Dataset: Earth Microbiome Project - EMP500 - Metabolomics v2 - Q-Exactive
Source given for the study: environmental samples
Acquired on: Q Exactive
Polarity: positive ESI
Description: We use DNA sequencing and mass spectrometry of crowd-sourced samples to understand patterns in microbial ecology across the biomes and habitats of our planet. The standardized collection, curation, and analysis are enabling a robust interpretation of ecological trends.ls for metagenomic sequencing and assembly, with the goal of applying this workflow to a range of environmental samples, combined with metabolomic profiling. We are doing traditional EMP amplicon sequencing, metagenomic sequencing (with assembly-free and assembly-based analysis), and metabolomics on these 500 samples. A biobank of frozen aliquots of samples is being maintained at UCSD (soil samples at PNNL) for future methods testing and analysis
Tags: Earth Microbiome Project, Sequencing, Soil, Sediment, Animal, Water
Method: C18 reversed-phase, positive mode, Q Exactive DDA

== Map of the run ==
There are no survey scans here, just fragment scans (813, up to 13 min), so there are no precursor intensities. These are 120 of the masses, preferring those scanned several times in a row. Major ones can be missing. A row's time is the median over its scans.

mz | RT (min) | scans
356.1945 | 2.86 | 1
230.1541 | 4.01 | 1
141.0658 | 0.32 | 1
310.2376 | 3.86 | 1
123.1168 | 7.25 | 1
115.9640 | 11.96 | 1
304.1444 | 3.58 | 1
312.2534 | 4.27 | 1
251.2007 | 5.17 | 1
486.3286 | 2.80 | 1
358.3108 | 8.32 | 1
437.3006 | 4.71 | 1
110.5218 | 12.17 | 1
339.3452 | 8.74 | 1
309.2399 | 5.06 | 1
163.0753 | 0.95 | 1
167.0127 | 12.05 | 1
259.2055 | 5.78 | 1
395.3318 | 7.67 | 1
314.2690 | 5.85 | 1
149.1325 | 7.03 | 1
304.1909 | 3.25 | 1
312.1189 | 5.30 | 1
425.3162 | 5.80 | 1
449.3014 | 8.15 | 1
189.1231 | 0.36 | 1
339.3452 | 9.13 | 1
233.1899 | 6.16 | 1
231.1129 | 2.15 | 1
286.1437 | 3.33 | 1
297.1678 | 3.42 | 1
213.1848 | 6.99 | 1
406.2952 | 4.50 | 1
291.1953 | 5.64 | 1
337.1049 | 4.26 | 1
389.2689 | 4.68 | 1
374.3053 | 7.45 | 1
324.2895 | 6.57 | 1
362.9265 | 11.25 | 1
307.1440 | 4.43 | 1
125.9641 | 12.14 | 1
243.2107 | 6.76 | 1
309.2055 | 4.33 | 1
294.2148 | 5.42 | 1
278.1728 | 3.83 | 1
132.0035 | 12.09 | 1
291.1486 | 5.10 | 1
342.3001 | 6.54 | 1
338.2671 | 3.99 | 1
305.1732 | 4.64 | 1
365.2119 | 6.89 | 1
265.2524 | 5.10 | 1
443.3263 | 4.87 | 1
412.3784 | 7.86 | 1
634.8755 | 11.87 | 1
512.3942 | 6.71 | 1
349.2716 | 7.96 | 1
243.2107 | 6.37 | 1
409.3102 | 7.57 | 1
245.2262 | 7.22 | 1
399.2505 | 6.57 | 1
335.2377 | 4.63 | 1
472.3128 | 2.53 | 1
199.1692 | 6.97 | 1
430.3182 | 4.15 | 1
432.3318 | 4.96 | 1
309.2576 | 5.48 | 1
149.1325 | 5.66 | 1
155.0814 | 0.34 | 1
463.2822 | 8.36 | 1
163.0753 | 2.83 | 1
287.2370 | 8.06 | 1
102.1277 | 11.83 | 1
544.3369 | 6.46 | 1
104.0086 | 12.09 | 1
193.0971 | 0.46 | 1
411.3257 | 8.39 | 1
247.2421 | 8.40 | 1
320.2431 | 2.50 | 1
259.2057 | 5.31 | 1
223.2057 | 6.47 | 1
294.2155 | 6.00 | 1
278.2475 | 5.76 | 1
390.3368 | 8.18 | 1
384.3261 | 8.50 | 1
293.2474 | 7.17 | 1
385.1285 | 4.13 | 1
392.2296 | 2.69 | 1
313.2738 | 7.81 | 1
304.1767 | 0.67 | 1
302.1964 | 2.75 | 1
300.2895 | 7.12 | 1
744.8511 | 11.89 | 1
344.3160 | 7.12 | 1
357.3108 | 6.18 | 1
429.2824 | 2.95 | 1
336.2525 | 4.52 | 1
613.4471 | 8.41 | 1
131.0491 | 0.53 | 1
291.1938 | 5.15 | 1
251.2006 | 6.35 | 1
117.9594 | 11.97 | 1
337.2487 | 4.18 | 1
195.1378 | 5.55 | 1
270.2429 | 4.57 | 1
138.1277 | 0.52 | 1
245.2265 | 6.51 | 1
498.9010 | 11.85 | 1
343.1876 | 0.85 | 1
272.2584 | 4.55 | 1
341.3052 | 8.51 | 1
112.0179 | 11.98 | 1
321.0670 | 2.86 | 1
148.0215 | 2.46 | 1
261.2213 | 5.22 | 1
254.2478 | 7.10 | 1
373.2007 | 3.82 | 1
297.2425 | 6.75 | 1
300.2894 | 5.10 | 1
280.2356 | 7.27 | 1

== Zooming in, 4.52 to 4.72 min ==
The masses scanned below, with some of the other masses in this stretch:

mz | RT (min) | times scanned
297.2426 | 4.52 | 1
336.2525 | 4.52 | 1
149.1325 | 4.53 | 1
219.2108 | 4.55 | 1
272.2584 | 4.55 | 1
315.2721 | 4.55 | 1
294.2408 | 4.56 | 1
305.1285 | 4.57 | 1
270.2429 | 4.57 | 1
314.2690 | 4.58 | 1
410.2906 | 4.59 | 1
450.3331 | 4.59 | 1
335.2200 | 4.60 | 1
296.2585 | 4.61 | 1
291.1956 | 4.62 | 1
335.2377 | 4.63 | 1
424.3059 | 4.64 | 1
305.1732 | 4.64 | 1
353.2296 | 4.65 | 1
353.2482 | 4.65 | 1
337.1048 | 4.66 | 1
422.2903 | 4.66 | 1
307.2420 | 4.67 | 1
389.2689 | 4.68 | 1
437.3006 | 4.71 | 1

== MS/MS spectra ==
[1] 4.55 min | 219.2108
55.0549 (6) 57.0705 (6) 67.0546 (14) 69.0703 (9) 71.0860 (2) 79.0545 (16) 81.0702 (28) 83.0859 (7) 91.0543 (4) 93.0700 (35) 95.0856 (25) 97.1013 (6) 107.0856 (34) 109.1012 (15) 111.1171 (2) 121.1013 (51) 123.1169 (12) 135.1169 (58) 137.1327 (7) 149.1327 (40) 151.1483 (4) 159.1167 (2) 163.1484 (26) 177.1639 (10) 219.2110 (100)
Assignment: Composition C16H27+; not identified further. Estimated probability 1.00.
Annotated peaks:
55.0549 = C4H7+
57.0705 = C4H9+
67.0546 = C5H7+
69.0703 = C5H9+
79.0545 = C6H7+
81.0702 = C6H9+
83.0859 = C6H11+
91.0543 = C7H7+
93.0700 = C7H9+
95.0856 = C7H11+
97.1013 = C7H13+
107.0856 = C8H11+
109.1012 = C8H13+
123.1169 = C9H15+
135.1169 = C10H15+
137.1327 = C10H17+
149.1327 = C11H17+
151.1483 = C11H19+
163.1484 = C12H19+
177.1639 = C13H21+
219.2110 = C16H27+ (precursor)

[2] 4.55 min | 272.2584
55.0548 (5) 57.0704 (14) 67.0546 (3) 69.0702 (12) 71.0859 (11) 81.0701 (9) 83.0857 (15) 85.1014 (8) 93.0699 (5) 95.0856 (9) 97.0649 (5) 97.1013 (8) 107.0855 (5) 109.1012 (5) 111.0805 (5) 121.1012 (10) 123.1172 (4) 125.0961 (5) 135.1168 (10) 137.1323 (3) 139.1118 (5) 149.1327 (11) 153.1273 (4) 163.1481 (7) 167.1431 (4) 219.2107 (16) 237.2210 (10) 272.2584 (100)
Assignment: Ion C16H34NO2+, likely [M+NH4]+ of C16H30O2; structure open. Estimated probability 0.77.
Annotated peaks:
55.0548 = C4H7+
57.0704 = C4H9+
67.0546 = C5H7+
69.0702 = C5H9+
71.0859 = C5H11+
81.0701 = C6H9+
83.0857 = C6H11+
85.1014 = C6H13+
93.0699 = C7H9+
95.0856 = C7H11+
97.0649 = C6H9O+
97.1013 = C7H13+
107.0855 = C8H11+
109.1012 = C8H13+
111.0805 = C7H11O+
123.1172 = C9H15+
125.0961 = C8H13O+
135.1168 = C10H15+
137.1323 = C10H17+
139.1118 = C9H15O+
149.1327 = C11H17+
219.2107 = C16H27+
237.2210 = C16H29O+
272.2584 = C16H34NO2+ (precursor)

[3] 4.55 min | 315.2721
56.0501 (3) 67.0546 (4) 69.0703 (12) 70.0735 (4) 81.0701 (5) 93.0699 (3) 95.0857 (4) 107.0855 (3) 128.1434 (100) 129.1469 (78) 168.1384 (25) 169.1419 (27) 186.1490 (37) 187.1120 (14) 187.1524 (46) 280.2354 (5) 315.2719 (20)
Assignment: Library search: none. No formula scored well. By mass alone: 69.0703 C5H9+.

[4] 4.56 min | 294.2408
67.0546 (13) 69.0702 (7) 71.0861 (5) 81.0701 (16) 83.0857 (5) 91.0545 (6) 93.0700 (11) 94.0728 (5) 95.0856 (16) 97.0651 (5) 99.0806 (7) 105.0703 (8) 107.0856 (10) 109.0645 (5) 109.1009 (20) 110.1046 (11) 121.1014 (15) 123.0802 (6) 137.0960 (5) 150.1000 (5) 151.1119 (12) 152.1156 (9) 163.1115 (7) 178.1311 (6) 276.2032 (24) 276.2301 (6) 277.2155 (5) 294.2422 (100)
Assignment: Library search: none. No formula scored well. Neutral losses: H2O to 276.2301. By mass alone: 163.1115 C11H15O+, 137.0960 C9H13O+, 123.0802 C8H11O+, 109.1009 C8H13+, 109.0645 C7H9O+, 107.0856 C8H11+, 99.0806 C6H11O+, 93.0700 C7H9+, 91.0545 C7H7+, 83.0857 C6H11+, 81.0701 C6H9+, 69.0702 C5H9+, 67.0546 C5H7+.

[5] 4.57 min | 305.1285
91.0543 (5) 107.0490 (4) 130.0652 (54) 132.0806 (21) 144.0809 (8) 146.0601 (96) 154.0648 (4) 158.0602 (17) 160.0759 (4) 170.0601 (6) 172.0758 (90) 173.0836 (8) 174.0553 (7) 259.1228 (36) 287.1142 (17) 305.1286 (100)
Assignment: Ion C19H17N2O2+, likely [M+H]+ of C19H16N2O2; structure open. Estimated probability 0.96. Likely class: Indoles and derivatives.
Chance of each structure for C19H16N2O2 [M+H]+:
O=C(Cc1c[nH]c2ccccc12)Cc1c[nH]c2ccc(O)cc12 (in silico): 0.08
O=C(Cc1c[nH]c2ccccc12)OCc1c[nH]c2ccccc12 (in silico): 0.04
none of these: 0.88
Annotated peaks:
91.0543 = C7H7+
130.0652 = C9H8N+
132.0806 = C9H10N+
144.0809 = C10H10N+
146.0601 = C9H8NO+
154.0648 = C11H8N+
158.0602 = C10H8NO+
160.0759 = C10H10NO+
170.0601 = C11H8NO+
172.0758 = C11H10NO+
174.0553 = C10H8NO2+
259.1228 = C18H15N2+
305.1286 = C19H17N2O2+ (precursor)

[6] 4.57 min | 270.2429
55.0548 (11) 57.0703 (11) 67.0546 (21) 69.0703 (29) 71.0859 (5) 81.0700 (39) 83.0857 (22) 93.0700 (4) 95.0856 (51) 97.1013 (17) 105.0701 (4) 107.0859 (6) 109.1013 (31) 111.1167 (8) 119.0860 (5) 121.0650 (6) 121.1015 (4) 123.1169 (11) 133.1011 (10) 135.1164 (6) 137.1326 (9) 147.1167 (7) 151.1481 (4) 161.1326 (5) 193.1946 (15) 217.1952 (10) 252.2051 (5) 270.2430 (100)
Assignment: Composition C16H32NO2+; not identified further. Estimated probability 1.00.
Annotated peaks:
55.0548 = C4H7+
57.0703 = C4H9+
67.0546 = C5H7+
69.0703 = C5H9+
71.0859 = C5H11+
81.0700 = C6H9+
83.0857 = C6H11+
93.0700 = C7H9+
95.0856 = C7H11+
97.1013 = C7H13+
105.0701 = C8H9+
107.0859 = C8H11+
109.1013 = C8H13+
111.1167 = C8H15+
119.0860 = C9H11+
121.0650 = C8H9O+
123.1169 = C9H15+
133.1011 = C10H13+
135.1164 = C10H15+
137.1326 = C10H17+
147.1167 = C11H15+
151.1481 = C11H19+
193.1946 = C14H25+
217.1952 = C16H25+
270.2430 = C16H32NO2+ (precursor)

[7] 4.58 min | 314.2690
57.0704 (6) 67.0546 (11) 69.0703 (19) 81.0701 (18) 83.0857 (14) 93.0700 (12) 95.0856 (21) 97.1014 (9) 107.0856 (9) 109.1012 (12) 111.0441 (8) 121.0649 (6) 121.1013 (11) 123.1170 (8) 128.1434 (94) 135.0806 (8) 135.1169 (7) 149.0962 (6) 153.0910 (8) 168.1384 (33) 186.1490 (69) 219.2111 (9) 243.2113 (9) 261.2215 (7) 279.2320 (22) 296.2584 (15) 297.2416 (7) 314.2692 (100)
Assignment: Composition C18H36NO3+; not identified further. Estimated probability 0.95.
Annotated peaks:
57.0704 = C4H9+
67.0546 = C5H7+
69.0703 = C5H9+
81.0701 = C6H9+
83.0857 = C6H11+
93.0700 = C7H9+
95.0856 = C7H11+
97.1014 = C7H13+
107.0856 = C8H11+
109.1012 = C8H13+
111.0441 = C6H7O2+
121.0649 = C8H9O+
123.1170 = C9H15+
128.1434 = C8H18N+
135.0806 = C9H11O+
135.1169 = C10H15+
149.0962 = C10H13O+
153.0910 = C9H13O2+
168.1384 = C10H18NO+
186.1490 = C10H20NO2+
219.2111 = C16H27+
243.2113 = C18H27+
261.2215 = C18H29O+
279.2320 = C18H31O2+
296.2584 = C18H34NO2+
297.2416 = C18H33O3+
314.2692 = C18H36NO3+ (precursor)

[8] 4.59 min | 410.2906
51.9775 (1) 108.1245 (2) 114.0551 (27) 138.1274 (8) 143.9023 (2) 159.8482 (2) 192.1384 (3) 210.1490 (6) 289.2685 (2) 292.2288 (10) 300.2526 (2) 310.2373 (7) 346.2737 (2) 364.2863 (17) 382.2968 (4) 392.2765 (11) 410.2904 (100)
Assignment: Composition C23H40NO5+; not identified further. Estimated probability 0.99.
Annotated peaks:
114.0551 = C5H8NO2+
138.1274 = C9H16N+
192.1384 = C12H18NO+
210.1490 = C12H20NO2+
300.2526 = C17H34NO3+
310.2373 = C18H32NO3+
346.2737 = C22H36NO2+
410.2904 = C23H40NO5+ (precursor)

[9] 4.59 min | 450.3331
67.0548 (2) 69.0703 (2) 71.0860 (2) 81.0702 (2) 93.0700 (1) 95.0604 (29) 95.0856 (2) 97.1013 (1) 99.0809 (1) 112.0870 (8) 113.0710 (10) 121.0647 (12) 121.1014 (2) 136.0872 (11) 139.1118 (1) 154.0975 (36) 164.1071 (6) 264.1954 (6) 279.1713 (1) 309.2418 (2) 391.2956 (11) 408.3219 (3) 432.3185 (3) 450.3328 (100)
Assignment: Tentative composition C25H44N3O4+. Estimated probability 0.59.
Annotated peaks:
67.0548 = C5H7+
69.0703 = C5H9+
71.0860 = C5H11+
81.0702 = C6H9+
95.0604 = C5H7N2+
95.0856 = C7H11+
112.0870 = C5H10N3+
113.0710 = C5H9N2O+
121.0647 = C8H9O+
136.0872 = C7H10N3+
154.0975 = C7H12N3O+
164.1071 = C10H14NO+
264.1954 = C16H26NO2+
309.2418 = C19H33O3+
391.2956 = C23H39N2O3+
408.3219 = C23H42N3O3+
450.3328 = C25H44N3O4+ (precursor)

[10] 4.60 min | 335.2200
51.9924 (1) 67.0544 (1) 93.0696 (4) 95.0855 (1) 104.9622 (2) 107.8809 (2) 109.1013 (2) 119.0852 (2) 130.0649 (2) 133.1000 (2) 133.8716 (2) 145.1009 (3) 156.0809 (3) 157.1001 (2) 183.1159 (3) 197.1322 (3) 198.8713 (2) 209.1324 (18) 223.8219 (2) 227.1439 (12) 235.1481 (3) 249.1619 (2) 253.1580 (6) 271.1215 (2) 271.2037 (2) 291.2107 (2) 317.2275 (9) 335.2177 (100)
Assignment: Tentative composition C18H32NaO4+. A better scan would help confirm this.

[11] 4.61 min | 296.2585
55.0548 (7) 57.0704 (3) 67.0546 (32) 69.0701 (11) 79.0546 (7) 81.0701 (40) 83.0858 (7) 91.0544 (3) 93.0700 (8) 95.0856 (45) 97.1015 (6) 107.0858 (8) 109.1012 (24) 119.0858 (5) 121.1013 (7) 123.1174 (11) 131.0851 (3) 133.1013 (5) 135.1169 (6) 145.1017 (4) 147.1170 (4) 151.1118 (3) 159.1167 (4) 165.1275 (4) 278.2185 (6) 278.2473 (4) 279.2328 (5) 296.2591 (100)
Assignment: Composition C18H34NO2+; not identified further. Estimated probability 1.00.
Annotated peaks:
55.0548 = C4H7+
57.0704 = C4H9+
67.0546 = C5H7+
69.0701 = C5H9+
79.0546 = C6H7+
81.0701 = C6H9+
83.0858 = C6H11+
91.0544 = C7H7+
93.0700 = C7H9+
95.0856 = C7H11+
97.1015 = C7H13+
107.0858 = C8H11+
109.1012 = C8H13+
119.0858 = C9H11+
123.1174 = C9H15+
131.0851 = C10H11+
133.1013 = C10H13+
135.1169 = C10H15+
145.1017 = C11H13+
147.1170 = C11H15+
151.1118 = C10H15O+
159.1167 = C12H15+
165.1275 = C11H17O+
278.2473 = C18H32NO+
279.2328 = C18H31O2+
296.2591 = C18H34NO2+ (precursor)

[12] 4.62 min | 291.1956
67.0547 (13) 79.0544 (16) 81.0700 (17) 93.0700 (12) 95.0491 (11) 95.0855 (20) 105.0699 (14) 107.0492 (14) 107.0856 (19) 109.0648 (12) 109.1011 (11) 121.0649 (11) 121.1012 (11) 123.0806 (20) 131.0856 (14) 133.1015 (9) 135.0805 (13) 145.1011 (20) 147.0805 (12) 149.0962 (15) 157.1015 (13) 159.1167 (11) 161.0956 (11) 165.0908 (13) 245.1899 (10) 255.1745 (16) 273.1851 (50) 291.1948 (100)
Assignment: Level 3: related to the [M+H]+ ion of 8-[3-oxo-2-[(E)-pent-2-enyl]cyclopenten-1-yl]octanoic acid, CCC=CCC1=C(CCCCCCCC(=O)O)CCC1=O, with -H2 (-2.0157 Da). Ion C18H27O3+, neutral C18H26O3. Most simply two fewer hydrogens (one more ring or double bond), position undetermined. Treat the relationship as a lead only.
Annotated peaks:
79.0544 = C6H7+
81.0700 = C6H9+
93.0700 = C7H9+
95.0491 = C6H7O+
95.0855 = C7H11+
105.0699 = C8H9+
107.0492 = C7H7O+
107.0856 = C8H11+
109.0648 = C7H9O+
109.1011 = C8H13+
121.0649 = C8H9O+
123.0806 = C8H11O+
131.0856 = C10H11+
133.1015 = C10H13+
135.0805 = C9H11O+
145.1011 = C11H13+
147.0805 = C10H11O+
149.0962 = C10H13O+
157.1015 = C12H13+
159.1167 = C12H15+
161.0956 = C11H13O+
245.1899 = C17H25O+
255.1745 = C18H23O+
273.1851 = C18H25O2+
291.1948 = C18H27O3+ (precursor)

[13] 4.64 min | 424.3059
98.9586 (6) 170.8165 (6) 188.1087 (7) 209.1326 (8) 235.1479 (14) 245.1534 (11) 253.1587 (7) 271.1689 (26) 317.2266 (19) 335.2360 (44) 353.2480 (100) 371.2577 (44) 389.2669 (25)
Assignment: [M+NH4]+ of C24H38O5; best candidate, uncertain: 7-Ketodeoxycholic acid, CC(CCC(=O)O)C1CCC2C3C(=O)CC4CC(O)CCC4(C)C3CC(O)C12C. Estimated probability 0.63. Likely class: Steroids and steroid derivatives.
Chance of each structure for C24H38O5 [M+NH4]+:
7-Ketodeoxycholic acid, CC(CCC(=O)O)C1CCC2C3C(=O)CC4CC(O)CCC4(C)C3CC(O)C12C: 0.63
none of these: 0.37
Annotated peaks:
209.1326 = C16H17+
353.2480 = C24H33O2+
371.2577 = C24H35O3+

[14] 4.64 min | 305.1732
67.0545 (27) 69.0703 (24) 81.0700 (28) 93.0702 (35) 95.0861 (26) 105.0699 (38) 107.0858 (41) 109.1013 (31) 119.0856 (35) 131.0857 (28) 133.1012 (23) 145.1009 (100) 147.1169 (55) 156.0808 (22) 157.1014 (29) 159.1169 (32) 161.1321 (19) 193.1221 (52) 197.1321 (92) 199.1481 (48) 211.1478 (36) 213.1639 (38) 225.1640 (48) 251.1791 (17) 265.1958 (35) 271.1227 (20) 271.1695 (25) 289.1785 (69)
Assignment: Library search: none. No formula scored well. By mass alone: 161.1321 C12H17+, 159.1169 C12H15+, 157.1014 C12H13+, 156.0808 C11H10N+, 147.1169 C11H15+, 145.1009 C11H13+, 133.1012 C10H13+, 131.0857 C10H11+, 119.0856 C9H11+, 109.1013 C8H13+, 107.0858 C8H11+, 105.0699 C8H9+, 93.0702 C7H9+, 81.0700 C6H9+, 69.0703 C5H9+, 67.0545 C5H7+.

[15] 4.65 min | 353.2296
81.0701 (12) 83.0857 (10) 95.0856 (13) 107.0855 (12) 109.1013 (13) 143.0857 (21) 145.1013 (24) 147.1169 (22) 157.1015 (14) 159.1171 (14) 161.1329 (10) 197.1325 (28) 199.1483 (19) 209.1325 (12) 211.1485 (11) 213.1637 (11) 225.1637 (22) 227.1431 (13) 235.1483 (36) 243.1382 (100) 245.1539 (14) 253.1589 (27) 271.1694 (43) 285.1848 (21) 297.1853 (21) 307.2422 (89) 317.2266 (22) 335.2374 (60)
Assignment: Tentative composition C18H34NaO5+. This ion alone may not settle the call.

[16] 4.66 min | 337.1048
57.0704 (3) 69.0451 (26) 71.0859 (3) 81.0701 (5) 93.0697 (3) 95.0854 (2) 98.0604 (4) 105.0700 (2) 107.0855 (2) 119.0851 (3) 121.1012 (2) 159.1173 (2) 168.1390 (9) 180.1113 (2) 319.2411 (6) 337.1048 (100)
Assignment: Tentative composition C18H18NaO5+. This spectrum alone may not be enough to confirm it.

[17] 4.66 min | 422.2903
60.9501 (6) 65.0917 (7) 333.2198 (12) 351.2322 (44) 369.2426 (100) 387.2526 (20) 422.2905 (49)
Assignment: Composition C24H40NO5+; not identified further. Estimated probability 1.00. Likely class: Steroids and steroid derivatives.
Chance of each structure for C24H36O5 [M+NH4]+:
6,7-diketolithocholic acid, CC(CCC(=O)O)C1CCC2C3C(=O)C(=O)C4CC(O)CCC4(C)C3CCC12C: 0.13
3a-7,12-diketo-cholanic-acid, CC(CCC(=O)O)C1CCC2C3C(=O)CC4CC(O)CCC4(C)C3CC(=O)C12C: 0.11
none of these: 0.76
Annotated peaks:
351.2322 = C24H31O2+
369.2426 = C24H33O3+
387.2526 = C24H35O4+
422.2905 = C24H40NO5+ (precursor)

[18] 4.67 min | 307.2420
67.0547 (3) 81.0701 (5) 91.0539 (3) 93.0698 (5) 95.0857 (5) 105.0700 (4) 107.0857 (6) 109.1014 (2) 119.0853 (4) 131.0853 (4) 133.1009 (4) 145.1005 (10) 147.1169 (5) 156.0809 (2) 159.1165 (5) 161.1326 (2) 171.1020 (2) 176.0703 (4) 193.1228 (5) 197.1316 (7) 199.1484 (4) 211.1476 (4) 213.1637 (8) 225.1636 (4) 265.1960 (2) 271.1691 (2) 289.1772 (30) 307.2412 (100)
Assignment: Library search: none. No formula scored well. By mass alone: 161.1326 C12H17+, 159.1165 C12H15+, 147.1169 C11H15+, 133.1009 C10H13+, 131.0853 C10H11+, 119.0853 C9H11+, 109.1014 C8H13+, 107.0857 C8H11+, 105.0700 C8H9+, 95.0857 C7H11+, 93.0698 C7H9+, 91.0539 C7H7+, 81.0701 C6H9+.

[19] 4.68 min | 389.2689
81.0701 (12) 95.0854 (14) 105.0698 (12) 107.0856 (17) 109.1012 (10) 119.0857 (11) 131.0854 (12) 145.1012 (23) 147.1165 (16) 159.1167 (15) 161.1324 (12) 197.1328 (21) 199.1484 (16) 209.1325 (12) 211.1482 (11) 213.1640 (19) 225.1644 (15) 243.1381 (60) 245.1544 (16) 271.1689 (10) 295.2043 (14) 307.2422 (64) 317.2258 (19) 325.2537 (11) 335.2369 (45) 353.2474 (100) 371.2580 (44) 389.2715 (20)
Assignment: Composition C24H37O4+; not identified further. Estimated probability 1.00. Likely class: Steroids and steroid derivatives.
Annotated peaks:
81.0701 = C6H9+
95.0854 = C7H11+
105.0698 = C8H9+
107.0856 = C8H11+
109.1012 = C8H13+
119.0857 = C9H11+
131.0854 = C10H11+
145.1012 = C11H13+
147.1165 = C11H15+
159.1167 = C12H15+
161.1324 = C12H17+
197.1328 = C15H17+
199.1484 = C15H19+
209.1325 = C16H17+
211.1482 = C16H19+
213.1640 = C16H21+
225.1644 = C17H21+
243.1381 = C16H19O2+
245.1544 = C16H21O2+
271.1689 = C18H23O2+
307.2422 = C23H31+
317.2258 = C24H29+
335.2369 = C24H31O+
353.2474 = C24H33O2+
371.2580 = C24H35O3+
389.2715 = C24H37O4+ (precursor)

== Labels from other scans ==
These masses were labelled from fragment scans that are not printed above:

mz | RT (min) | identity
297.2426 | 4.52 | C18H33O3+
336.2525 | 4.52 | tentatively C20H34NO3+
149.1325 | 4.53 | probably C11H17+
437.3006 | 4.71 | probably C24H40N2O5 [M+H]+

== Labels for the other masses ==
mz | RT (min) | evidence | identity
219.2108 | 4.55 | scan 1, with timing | probably [M+H-2H2O]+ of the molecule that gives 272.2584 (C16H30O2)
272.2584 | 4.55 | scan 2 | probably C16H30O2 [M+NH4]+
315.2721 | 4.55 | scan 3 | unknown
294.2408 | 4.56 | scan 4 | unknown
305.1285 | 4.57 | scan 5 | probably C19H16N2O2 [M+H]+
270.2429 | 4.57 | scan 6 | C16H32NO2+
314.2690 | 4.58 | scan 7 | C18H36NO3+
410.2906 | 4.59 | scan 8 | C23H40NO5+
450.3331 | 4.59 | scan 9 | tentatively C25H44N3O4+
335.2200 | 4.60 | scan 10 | tentatively C18H32NaO4+
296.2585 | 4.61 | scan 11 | C18H34NO2+
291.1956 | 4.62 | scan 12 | probably C18H26O3 [M+H]+
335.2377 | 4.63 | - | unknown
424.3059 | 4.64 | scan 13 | tentatively 7-Ketodeoxycholic acid, C24H38O5 [M+NH4]+
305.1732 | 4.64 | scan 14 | unknown
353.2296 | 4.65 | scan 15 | tentatively C18H34NaO5+
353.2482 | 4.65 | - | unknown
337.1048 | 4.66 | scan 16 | tentatively C18H18NaO5+
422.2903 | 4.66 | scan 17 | C24H40NO5+
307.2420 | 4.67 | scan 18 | unknown
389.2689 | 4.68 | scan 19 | C24H37O4+

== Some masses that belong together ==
- At 4.55 min, 2 masses probably come from one molecule, C16H30O2: 272.2584 [M+NH4]+ and 219.2108 [M+H-2H2O]+.